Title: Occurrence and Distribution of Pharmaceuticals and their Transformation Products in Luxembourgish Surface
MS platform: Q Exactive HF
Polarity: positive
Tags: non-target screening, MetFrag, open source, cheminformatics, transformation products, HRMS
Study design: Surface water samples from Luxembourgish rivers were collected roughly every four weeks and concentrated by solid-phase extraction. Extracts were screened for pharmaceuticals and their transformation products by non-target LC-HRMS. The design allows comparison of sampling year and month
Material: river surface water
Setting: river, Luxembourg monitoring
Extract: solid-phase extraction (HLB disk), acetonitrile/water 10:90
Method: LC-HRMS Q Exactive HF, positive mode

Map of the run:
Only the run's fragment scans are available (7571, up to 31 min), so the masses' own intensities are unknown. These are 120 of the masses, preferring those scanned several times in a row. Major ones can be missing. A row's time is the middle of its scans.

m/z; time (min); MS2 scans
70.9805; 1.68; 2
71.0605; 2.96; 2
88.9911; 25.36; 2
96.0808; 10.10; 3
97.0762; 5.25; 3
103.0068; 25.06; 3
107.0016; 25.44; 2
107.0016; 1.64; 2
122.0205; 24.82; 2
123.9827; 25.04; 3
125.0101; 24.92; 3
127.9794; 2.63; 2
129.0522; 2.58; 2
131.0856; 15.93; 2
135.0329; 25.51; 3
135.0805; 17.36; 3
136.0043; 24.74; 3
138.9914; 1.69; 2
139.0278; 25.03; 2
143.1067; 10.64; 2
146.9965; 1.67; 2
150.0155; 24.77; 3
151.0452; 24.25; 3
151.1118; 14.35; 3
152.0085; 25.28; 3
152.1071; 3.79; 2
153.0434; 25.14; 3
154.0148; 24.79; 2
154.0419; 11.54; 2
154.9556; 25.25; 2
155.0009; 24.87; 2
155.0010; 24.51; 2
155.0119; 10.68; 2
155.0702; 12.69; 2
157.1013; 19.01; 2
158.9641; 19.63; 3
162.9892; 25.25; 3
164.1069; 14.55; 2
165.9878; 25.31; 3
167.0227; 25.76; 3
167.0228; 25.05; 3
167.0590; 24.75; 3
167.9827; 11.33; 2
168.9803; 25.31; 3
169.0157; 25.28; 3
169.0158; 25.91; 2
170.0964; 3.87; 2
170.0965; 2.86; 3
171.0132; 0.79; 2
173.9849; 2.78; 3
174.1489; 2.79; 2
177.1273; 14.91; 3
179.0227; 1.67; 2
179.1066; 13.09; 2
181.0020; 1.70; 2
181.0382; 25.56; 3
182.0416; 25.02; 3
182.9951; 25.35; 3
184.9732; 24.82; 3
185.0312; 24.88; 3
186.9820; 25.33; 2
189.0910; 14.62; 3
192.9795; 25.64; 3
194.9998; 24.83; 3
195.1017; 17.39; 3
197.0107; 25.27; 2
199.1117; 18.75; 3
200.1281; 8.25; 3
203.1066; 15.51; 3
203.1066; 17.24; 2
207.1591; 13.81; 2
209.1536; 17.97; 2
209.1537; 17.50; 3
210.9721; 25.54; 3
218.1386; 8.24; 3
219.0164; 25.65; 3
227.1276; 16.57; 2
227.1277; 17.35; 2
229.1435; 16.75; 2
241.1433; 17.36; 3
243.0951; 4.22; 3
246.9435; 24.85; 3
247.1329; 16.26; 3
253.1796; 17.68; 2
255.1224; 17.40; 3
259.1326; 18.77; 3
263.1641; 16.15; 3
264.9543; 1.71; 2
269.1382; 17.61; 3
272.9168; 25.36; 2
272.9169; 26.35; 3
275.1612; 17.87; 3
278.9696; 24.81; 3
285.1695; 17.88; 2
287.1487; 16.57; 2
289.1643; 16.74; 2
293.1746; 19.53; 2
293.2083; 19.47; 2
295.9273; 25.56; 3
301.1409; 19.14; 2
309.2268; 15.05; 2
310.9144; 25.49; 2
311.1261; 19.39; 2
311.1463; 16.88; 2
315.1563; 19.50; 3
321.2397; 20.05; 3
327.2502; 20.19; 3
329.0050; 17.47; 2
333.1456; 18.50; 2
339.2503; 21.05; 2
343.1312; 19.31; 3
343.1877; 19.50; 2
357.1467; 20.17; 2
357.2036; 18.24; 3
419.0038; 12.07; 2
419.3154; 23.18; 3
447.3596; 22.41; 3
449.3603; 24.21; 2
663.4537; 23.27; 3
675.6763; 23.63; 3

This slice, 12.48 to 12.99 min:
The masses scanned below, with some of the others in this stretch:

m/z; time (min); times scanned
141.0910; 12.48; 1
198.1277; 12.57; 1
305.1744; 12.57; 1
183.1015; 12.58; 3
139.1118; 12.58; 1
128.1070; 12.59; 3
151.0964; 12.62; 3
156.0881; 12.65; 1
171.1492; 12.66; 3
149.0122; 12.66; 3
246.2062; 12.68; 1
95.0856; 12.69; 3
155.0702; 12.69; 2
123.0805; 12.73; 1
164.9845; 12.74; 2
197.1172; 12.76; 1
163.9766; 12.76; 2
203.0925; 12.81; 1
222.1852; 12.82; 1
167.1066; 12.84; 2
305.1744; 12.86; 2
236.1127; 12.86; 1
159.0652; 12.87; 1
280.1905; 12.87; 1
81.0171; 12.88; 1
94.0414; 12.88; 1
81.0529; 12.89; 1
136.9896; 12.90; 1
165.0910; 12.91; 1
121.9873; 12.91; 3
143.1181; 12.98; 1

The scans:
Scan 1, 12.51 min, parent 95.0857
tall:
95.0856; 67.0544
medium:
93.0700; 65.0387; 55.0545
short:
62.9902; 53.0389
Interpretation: The ion is C7H11+.
Peaks:
- 95.0856 = precursor
- 67.0544 = C5H7+
- 65.0387 = C5H5+
- 55.0545 = C4H7+

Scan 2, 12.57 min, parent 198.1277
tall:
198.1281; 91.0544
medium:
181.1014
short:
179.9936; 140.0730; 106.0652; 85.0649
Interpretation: The ion is C14H16N+. Likely class: Benzene and substituted derivatives.
Peaks:
- 198.1281 = precursor
- 181.1014 = C14H13+
- 91.0544 = C7H7+

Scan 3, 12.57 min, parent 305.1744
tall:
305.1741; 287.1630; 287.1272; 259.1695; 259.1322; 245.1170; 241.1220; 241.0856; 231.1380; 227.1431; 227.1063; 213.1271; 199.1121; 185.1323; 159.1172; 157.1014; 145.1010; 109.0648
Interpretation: The ion is C18H25O4+.
Peaks:
- 305.1741 = precursor
- 259.1695 = C17H23O2+
- 259.1322 = C16H19O3+
- 245.1170 = C15H17O3+
- 241.1220 = C16H17O2+
- 231.1380 = C15H19O2+
- 227.1431 = C16H19O+
- 227.1063 = C15H15O2+
- 213.1271 = C15H17O+
- 199.1121 = C14H15O+
- 185.1323 = C14H17+
- 159.1172 = C12H15+
- 157.1014 = C12H13+
- 145.1010 = C11H13+
- 109.0648 = C7H9O+

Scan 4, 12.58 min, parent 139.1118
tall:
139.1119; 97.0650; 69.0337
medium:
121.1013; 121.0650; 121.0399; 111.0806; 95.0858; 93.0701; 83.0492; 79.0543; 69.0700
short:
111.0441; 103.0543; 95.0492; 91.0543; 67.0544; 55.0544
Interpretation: The ion is C9H15O+.
Peaks:
- 139.1119 = precursor
- 121.1013 = C9H13+
- 111.0806 = C7H11O+
- 97.0650 = C6H9O+
- 95.0858 = C7H11+
- 95.0492 = C6H7O+
- 93.0701 = C7H9+
- 91.0543 = C7H7+
- 83.0492 = C5H7O+
- 79.0543 = C6H7+
- 69.0700 = C5H9+
- 69.0337 = C4H5O+
- 67.0544 = C5H7+
- 55.0544 = C4H7+

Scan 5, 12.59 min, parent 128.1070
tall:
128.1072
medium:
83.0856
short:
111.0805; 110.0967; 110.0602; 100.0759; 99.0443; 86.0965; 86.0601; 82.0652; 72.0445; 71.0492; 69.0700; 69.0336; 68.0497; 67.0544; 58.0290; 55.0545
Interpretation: The ion is C7H14NO+.
Peaks:
- 128.1072 = precursor
- 111.0805 = C7H11O+
- 110.0967 = C7H12N+
- 100.0759 = C5H10NO+
- 86.0965 = C5H12N+
- 86.0601 = C4H8NO+
- 83.0856 = C6H11+
- 82.0652 = C5H8N+
- 72.0445 = C3H6NO+
- 71.0492 = C4H7O+
- 69.0700 = C5H9+
- 69.0336 = C4H5O+
- 68.0497 = C4H6N+
- 67.0544 = C5H7+
- 58.0290 = C2H4NO+
- 55.0545 = C4H7+

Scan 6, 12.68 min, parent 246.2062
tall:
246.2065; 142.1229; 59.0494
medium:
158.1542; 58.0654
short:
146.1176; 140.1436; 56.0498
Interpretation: The ion is C13H28NO3+.
Peaks:
- 246.2065 = precursor
- 158.1542 = C9H20NO+
- 146.1176 = C7H16NO2+
- 142.1229 = C8H16NO+
- 59.0494 = C3H7O+
- 58.0654 = C3H8N+

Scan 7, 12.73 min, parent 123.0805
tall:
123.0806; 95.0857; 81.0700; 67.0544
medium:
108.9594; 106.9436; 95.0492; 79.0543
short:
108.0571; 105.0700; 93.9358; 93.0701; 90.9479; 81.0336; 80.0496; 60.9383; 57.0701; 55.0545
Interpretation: The ion is C8H11O+. Likely class: Phenols.
Peaks:
- 123.0806 = precursor
- 105.0700 = C8H9+
- 95.0857 = C7H11+
- 95.0492 = C6H7O+
- 93.0701 = C7H9+
- 81.0700 = C6H9+
- 79.0543 = C6H7+
- 67.0544 = C5H7+
- 57.0701 = C4H9+
- 55.0545 = C4H7+

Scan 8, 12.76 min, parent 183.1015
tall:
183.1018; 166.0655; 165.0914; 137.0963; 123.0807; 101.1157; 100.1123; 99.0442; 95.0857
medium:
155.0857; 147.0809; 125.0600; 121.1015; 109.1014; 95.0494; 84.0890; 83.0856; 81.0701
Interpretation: Likely formula C10H14O3 ([M+H]+, ion C10H15O3+).
Peaks:
- 183.1018 = precursor
- 165.0914 = C10H13O2+
- 147.0809 = C10H11O+
- 137.0963 = C9H13O+
- 125.0600 = C7H9O2+
- 123.0807 = C8H11O+
- 121.1015 = C9H13+
- 109.1014 = C8H13+
- 99.0442 = C5H7O2+
- 95.0857 = C7H11+
- 95.0494 = C6H7O+
- 83.0856 = C6H11+
- 81.0701 = C6H9+

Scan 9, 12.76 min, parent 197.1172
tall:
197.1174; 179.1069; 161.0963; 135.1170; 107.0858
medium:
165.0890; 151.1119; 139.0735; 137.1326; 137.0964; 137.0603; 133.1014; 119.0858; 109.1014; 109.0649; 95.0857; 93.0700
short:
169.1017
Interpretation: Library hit: Loliolide; C11H16O3; [M+H]+; CC1(C)CC(O)CC2(C)OC(=O)C=C12. Belongs to Organoheterocyclic compounds > Benzofurans.
Peaks:
- 197.1174 = precursor
- 179.1069 = C11H15O2+
- 161.0963 = C11H13O+
- 151.1119 = C10H15O+
- 137.0964 = C9H13O+
- 137.0603 = C8H9O2+
- 135.1170 = C10H15+
- 133.1014 = C10H13+
- 119.0858 = C9H11+
- 109.1014 = C8H13+
- 109.0649 = C7H9O+
- 107.0858 = C8H11+
- 95.0857 = C7H11+
- 93.0700 = C7H9+

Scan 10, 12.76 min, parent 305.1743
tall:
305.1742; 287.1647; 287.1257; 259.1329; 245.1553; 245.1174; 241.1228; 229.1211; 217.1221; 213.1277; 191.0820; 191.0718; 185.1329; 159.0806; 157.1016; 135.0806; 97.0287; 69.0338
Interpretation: Best ion formula, uncertain: C18H25O4+.
Peaks:
- 305.1742 = precursor
- 287.1647 = C18H23O3+
- 259.1329 = C16H19O3+
- 245.1174 = C15H17O3+
- 241.1228 = C16H17O2+
- 217.1221 = C14H17O2+
- 213.1277 = C15H17O+
- 185.1329 = C14H17+
- 159.0806 = C11H11O+
- 157.1016 = C12H13+
- 135.0806 = C9H11O+
- 97.0287 = C5H5O2+
- 69.0338 = C4H5O+

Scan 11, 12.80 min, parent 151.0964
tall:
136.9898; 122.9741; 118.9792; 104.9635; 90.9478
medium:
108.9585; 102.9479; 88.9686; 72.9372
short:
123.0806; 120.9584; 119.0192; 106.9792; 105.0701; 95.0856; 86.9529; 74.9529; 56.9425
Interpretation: Likely formula C6H14O4 ([M+H]+, ion C6H15O4+). Much of the strong signal is not assigned to this ion.

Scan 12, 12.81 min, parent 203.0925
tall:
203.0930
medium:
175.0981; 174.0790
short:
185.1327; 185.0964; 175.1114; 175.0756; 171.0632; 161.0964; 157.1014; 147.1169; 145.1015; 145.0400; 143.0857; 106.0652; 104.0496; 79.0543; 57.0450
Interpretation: [M+H]+ of C10H10N4O: Metamitron, Cc1nnc(-c2ccccc2)c(=O)n1N.

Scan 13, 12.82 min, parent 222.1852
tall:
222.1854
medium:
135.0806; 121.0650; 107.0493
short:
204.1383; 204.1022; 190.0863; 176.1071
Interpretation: The ion is C14H24NO+. Likely class: Benzene and substituted derivatives.
Peaks:
- 222.1854 = precursor
- 135.0806 = C9H11O+
- 121.0650 = C8H9O+
- 107.0493 = C7H7O+

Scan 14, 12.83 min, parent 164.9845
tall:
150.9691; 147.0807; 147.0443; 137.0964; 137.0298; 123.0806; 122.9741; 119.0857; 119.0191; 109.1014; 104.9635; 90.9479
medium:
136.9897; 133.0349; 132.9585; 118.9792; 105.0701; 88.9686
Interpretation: Probably not a sample metabolite as such: iron adduct ion, FeC3H9O4+. This scan alone may not settle the call.

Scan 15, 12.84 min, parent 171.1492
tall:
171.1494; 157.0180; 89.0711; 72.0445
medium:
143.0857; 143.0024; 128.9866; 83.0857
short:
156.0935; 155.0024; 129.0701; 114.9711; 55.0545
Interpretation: Best ion formula, uncertain: C9H19N2O+.
Peaks:
- 171.1494 = precursor
- 89.0711 = C3H9N2O+
- 83.0857 = C6H11+
- 72.0445 = C3H6NO+

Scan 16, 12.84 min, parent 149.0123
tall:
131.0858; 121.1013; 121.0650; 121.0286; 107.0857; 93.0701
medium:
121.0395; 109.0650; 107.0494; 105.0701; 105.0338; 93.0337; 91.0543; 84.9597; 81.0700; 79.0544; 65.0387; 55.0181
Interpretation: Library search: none. Formula: undetermined. Small ions: 55.0181 C3H3O+.

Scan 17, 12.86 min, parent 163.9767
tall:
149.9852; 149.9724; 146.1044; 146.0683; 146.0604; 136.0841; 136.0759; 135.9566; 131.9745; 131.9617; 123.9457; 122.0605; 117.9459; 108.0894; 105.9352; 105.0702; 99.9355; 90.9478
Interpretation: Reads as inorganic or metal-containing ion. This scan alone may not settle the call.

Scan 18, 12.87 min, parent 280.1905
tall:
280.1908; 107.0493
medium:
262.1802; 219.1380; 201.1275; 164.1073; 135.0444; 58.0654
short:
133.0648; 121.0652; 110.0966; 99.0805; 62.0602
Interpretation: Likely formula C16H25NO3 ([M+H]+, ion C16H26NO3+).
Candidates for C16H25NO3 [M+H]+, with the chance of each:
- C[N+](C)([O-])CC(c1ccc(O)cc1)C1(O)CCCCC1, p=39%
- Tramadol N-Oxide, COc1cccc(C2(O)CCCCC2C[N+](C)(C)[O-])c1, p=5%
- none of these, p=56%
Peaks:
- 280.1908 = precursor
- 262.1802 = C16H24NO2+
- 219.1380 = C14H19O2+
- 201.1275 = C14H17O+
- 164.1073 = C10H14NO+
- 135.0444 = C8H7O2+
- 107.0493 = C7H7O+
- 62.0602 = C2H8NO+
- 58.0654 = C3H8N+

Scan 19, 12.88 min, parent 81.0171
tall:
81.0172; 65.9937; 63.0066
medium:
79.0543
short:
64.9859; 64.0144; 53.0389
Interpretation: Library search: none. Formula: undetermined. Losses from the precursor: H2O to 63.0066.

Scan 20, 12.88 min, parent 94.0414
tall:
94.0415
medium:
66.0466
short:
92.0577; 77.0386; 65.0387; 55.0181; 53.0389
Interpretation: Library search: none. Formula: undetermined. Losses from the precursor: CO to 66.0466. Small ions: 65.0387 C5H5+, 53.0389 C4H5+.

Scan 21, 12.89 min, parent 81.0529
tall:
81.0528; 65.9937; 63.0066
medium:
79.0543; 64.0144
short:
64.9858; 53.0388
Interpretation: Best ion formula, uncertain: C5H6N+. The selected precursor is its M+1 isotope peak.

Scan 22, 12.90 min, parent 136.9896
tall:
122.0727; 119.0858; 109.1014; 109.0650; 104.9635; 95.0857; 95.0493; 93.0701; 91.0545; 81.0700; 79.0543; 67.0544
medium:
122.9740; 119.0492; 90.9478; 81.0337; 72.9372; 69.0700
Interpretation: Probably not a sample metabolite as such: iron adduct ion, FeC2H9O3+. This scan alone may not settle the call.

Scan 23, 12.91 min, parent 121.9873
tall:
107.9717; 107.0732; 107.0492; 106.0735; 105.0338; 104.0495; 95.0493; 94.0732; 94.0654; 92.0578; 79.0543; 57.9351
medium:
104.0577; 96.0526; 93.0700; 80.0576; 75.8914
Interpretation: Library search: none. Formula: undetermined.

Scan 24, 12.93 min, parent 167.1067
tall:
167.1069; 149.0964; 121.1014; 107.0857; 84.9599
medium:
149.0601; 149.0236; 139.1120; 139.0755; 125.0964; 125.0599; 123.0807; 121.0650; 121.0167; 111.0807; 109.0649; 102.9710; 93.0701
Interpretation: The ion is C10H15O2+.
Peaks:
- 167.1069 = precursor
- 149.0964 = C10H13O+
- 139.1120 = C9H15O+
- 139.0755 = C8H11O2+
- 125.0964 = C8H13O+
- 125.0599 = C7H9O2+
- 123.0807 = C8H11O+
- 121.1014 = C9H13+
- 121.0650 = C8H9O+
- 111.0807 = C7H11O+
- 109.0649 = C7H9O+
- 107.0857 = C8H11+
- 93.0701 = C7H9+

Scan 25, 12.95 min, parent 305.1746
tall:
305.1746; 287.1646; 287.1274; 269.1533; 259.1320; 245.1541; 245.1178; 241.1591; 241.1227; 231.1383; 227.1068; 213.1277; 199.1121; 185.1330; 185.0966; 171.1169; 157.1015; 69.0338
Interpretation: The ion is C18H25O4+.
Peaks:
- 305.1746 = precursor
- 287.1646 = C18H23O3+
- 269.1533 = C18H21O2+
- 245.1541 = C16H21O2+
- 245.1178 = C15H17O3+
- 241.1591 = C17H21O+
- 241.1227 = C16H17O2+
- 231.1383 = C15H19O2+
- 227.1068 = C15H15O2+
- 213.1277 = C15H17O+
- 199.1121 = C14H15O+
- 185.1330 = C14H17+
- 185.0966 = C13H13O+
- 171.1169 = C13H15+
- 157.1015 = C12H13+
- 69.0338 = C4H5O+

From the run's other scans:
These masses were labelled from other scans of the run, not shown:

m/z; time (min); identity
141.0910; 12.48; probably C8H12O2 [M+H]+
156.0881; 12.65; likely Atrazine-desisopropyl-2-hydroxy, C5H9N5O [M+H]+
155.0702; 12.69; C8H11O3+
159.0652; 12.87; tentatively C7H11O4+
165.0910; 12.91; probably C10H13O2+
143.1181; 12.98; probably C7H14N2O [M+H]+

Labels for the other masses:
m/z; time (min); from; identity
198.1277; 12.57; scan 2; C14H16N+
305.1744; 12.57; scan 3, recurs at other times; C18H25O4+ (perhaps background, or a peak's tail)
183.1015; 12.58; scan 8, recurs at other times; probably C10H14O3 [M+H]+ (perhaps background, or a peak's tail)
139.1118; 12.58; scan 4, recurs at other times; C9H15O+ (perhaps background, or a peak's tail)
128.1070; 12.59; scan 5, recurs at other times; C7H14NO+ (perhaps background, or a peak's tail)
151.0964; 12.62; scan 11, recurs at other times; probably C6H14O4 [M+H]+ (the spectrum may be mixed) (perhaps background, or a peak's tail)
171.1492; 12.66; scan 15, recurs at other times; tentatively C9H19N2O+ (perhaps background, or a peak's tail)
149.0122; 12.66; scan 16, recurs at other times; unknown (perhaps background, or a peak's tail)
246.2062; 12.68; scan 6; C13H28NO3+
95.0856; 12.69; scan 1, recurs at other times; C7H11+ (perhaps background, or a peak's tail)
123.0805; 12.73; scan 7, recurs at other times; C8H11O+ (perhaps background, or a peak's tail)
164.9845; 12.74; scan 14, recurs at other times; probably an iron adduct ion (perhaps background, or a peak's tail)
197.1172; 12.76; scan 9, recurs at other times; putatively Loliolide, C11H16O3 [M+H]+ (perhaps background, or a peak's tail)
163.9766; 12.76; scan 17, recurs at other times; probably an inorganic or metal-containing ion (perhaps background, or a peak's tail)
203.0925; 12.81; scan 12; likely Metamitron, C10H10N4O [M+H]+
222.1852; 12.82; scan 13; C14H24NO+
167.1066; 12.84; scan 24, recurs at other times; C10H15O2+ (perhaps background, or a peak's tail)
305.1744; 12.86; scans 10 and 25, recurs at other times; tentatively C18H25O4+ (perhaps background, or a peak's tail)
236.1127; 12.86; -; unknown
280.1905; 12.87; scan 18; probably C16H25NO3 [M+H]+
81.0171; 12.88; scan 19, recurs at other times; unknown (perhaps background, or a peak's tail)
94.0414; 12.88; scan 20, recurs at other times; unknown (perhaps background, or a peak's tail)
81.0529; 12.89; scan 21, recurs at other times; perhaps an isotope peak of C5H6N+ (perhaps background, or a peak's tail)
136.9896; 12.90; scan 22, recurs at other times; probably an iron adduct ion (perhaps background, or a peak's tail)
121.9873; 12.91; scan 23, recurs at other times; unknown (perhaps background, or a peak's tail)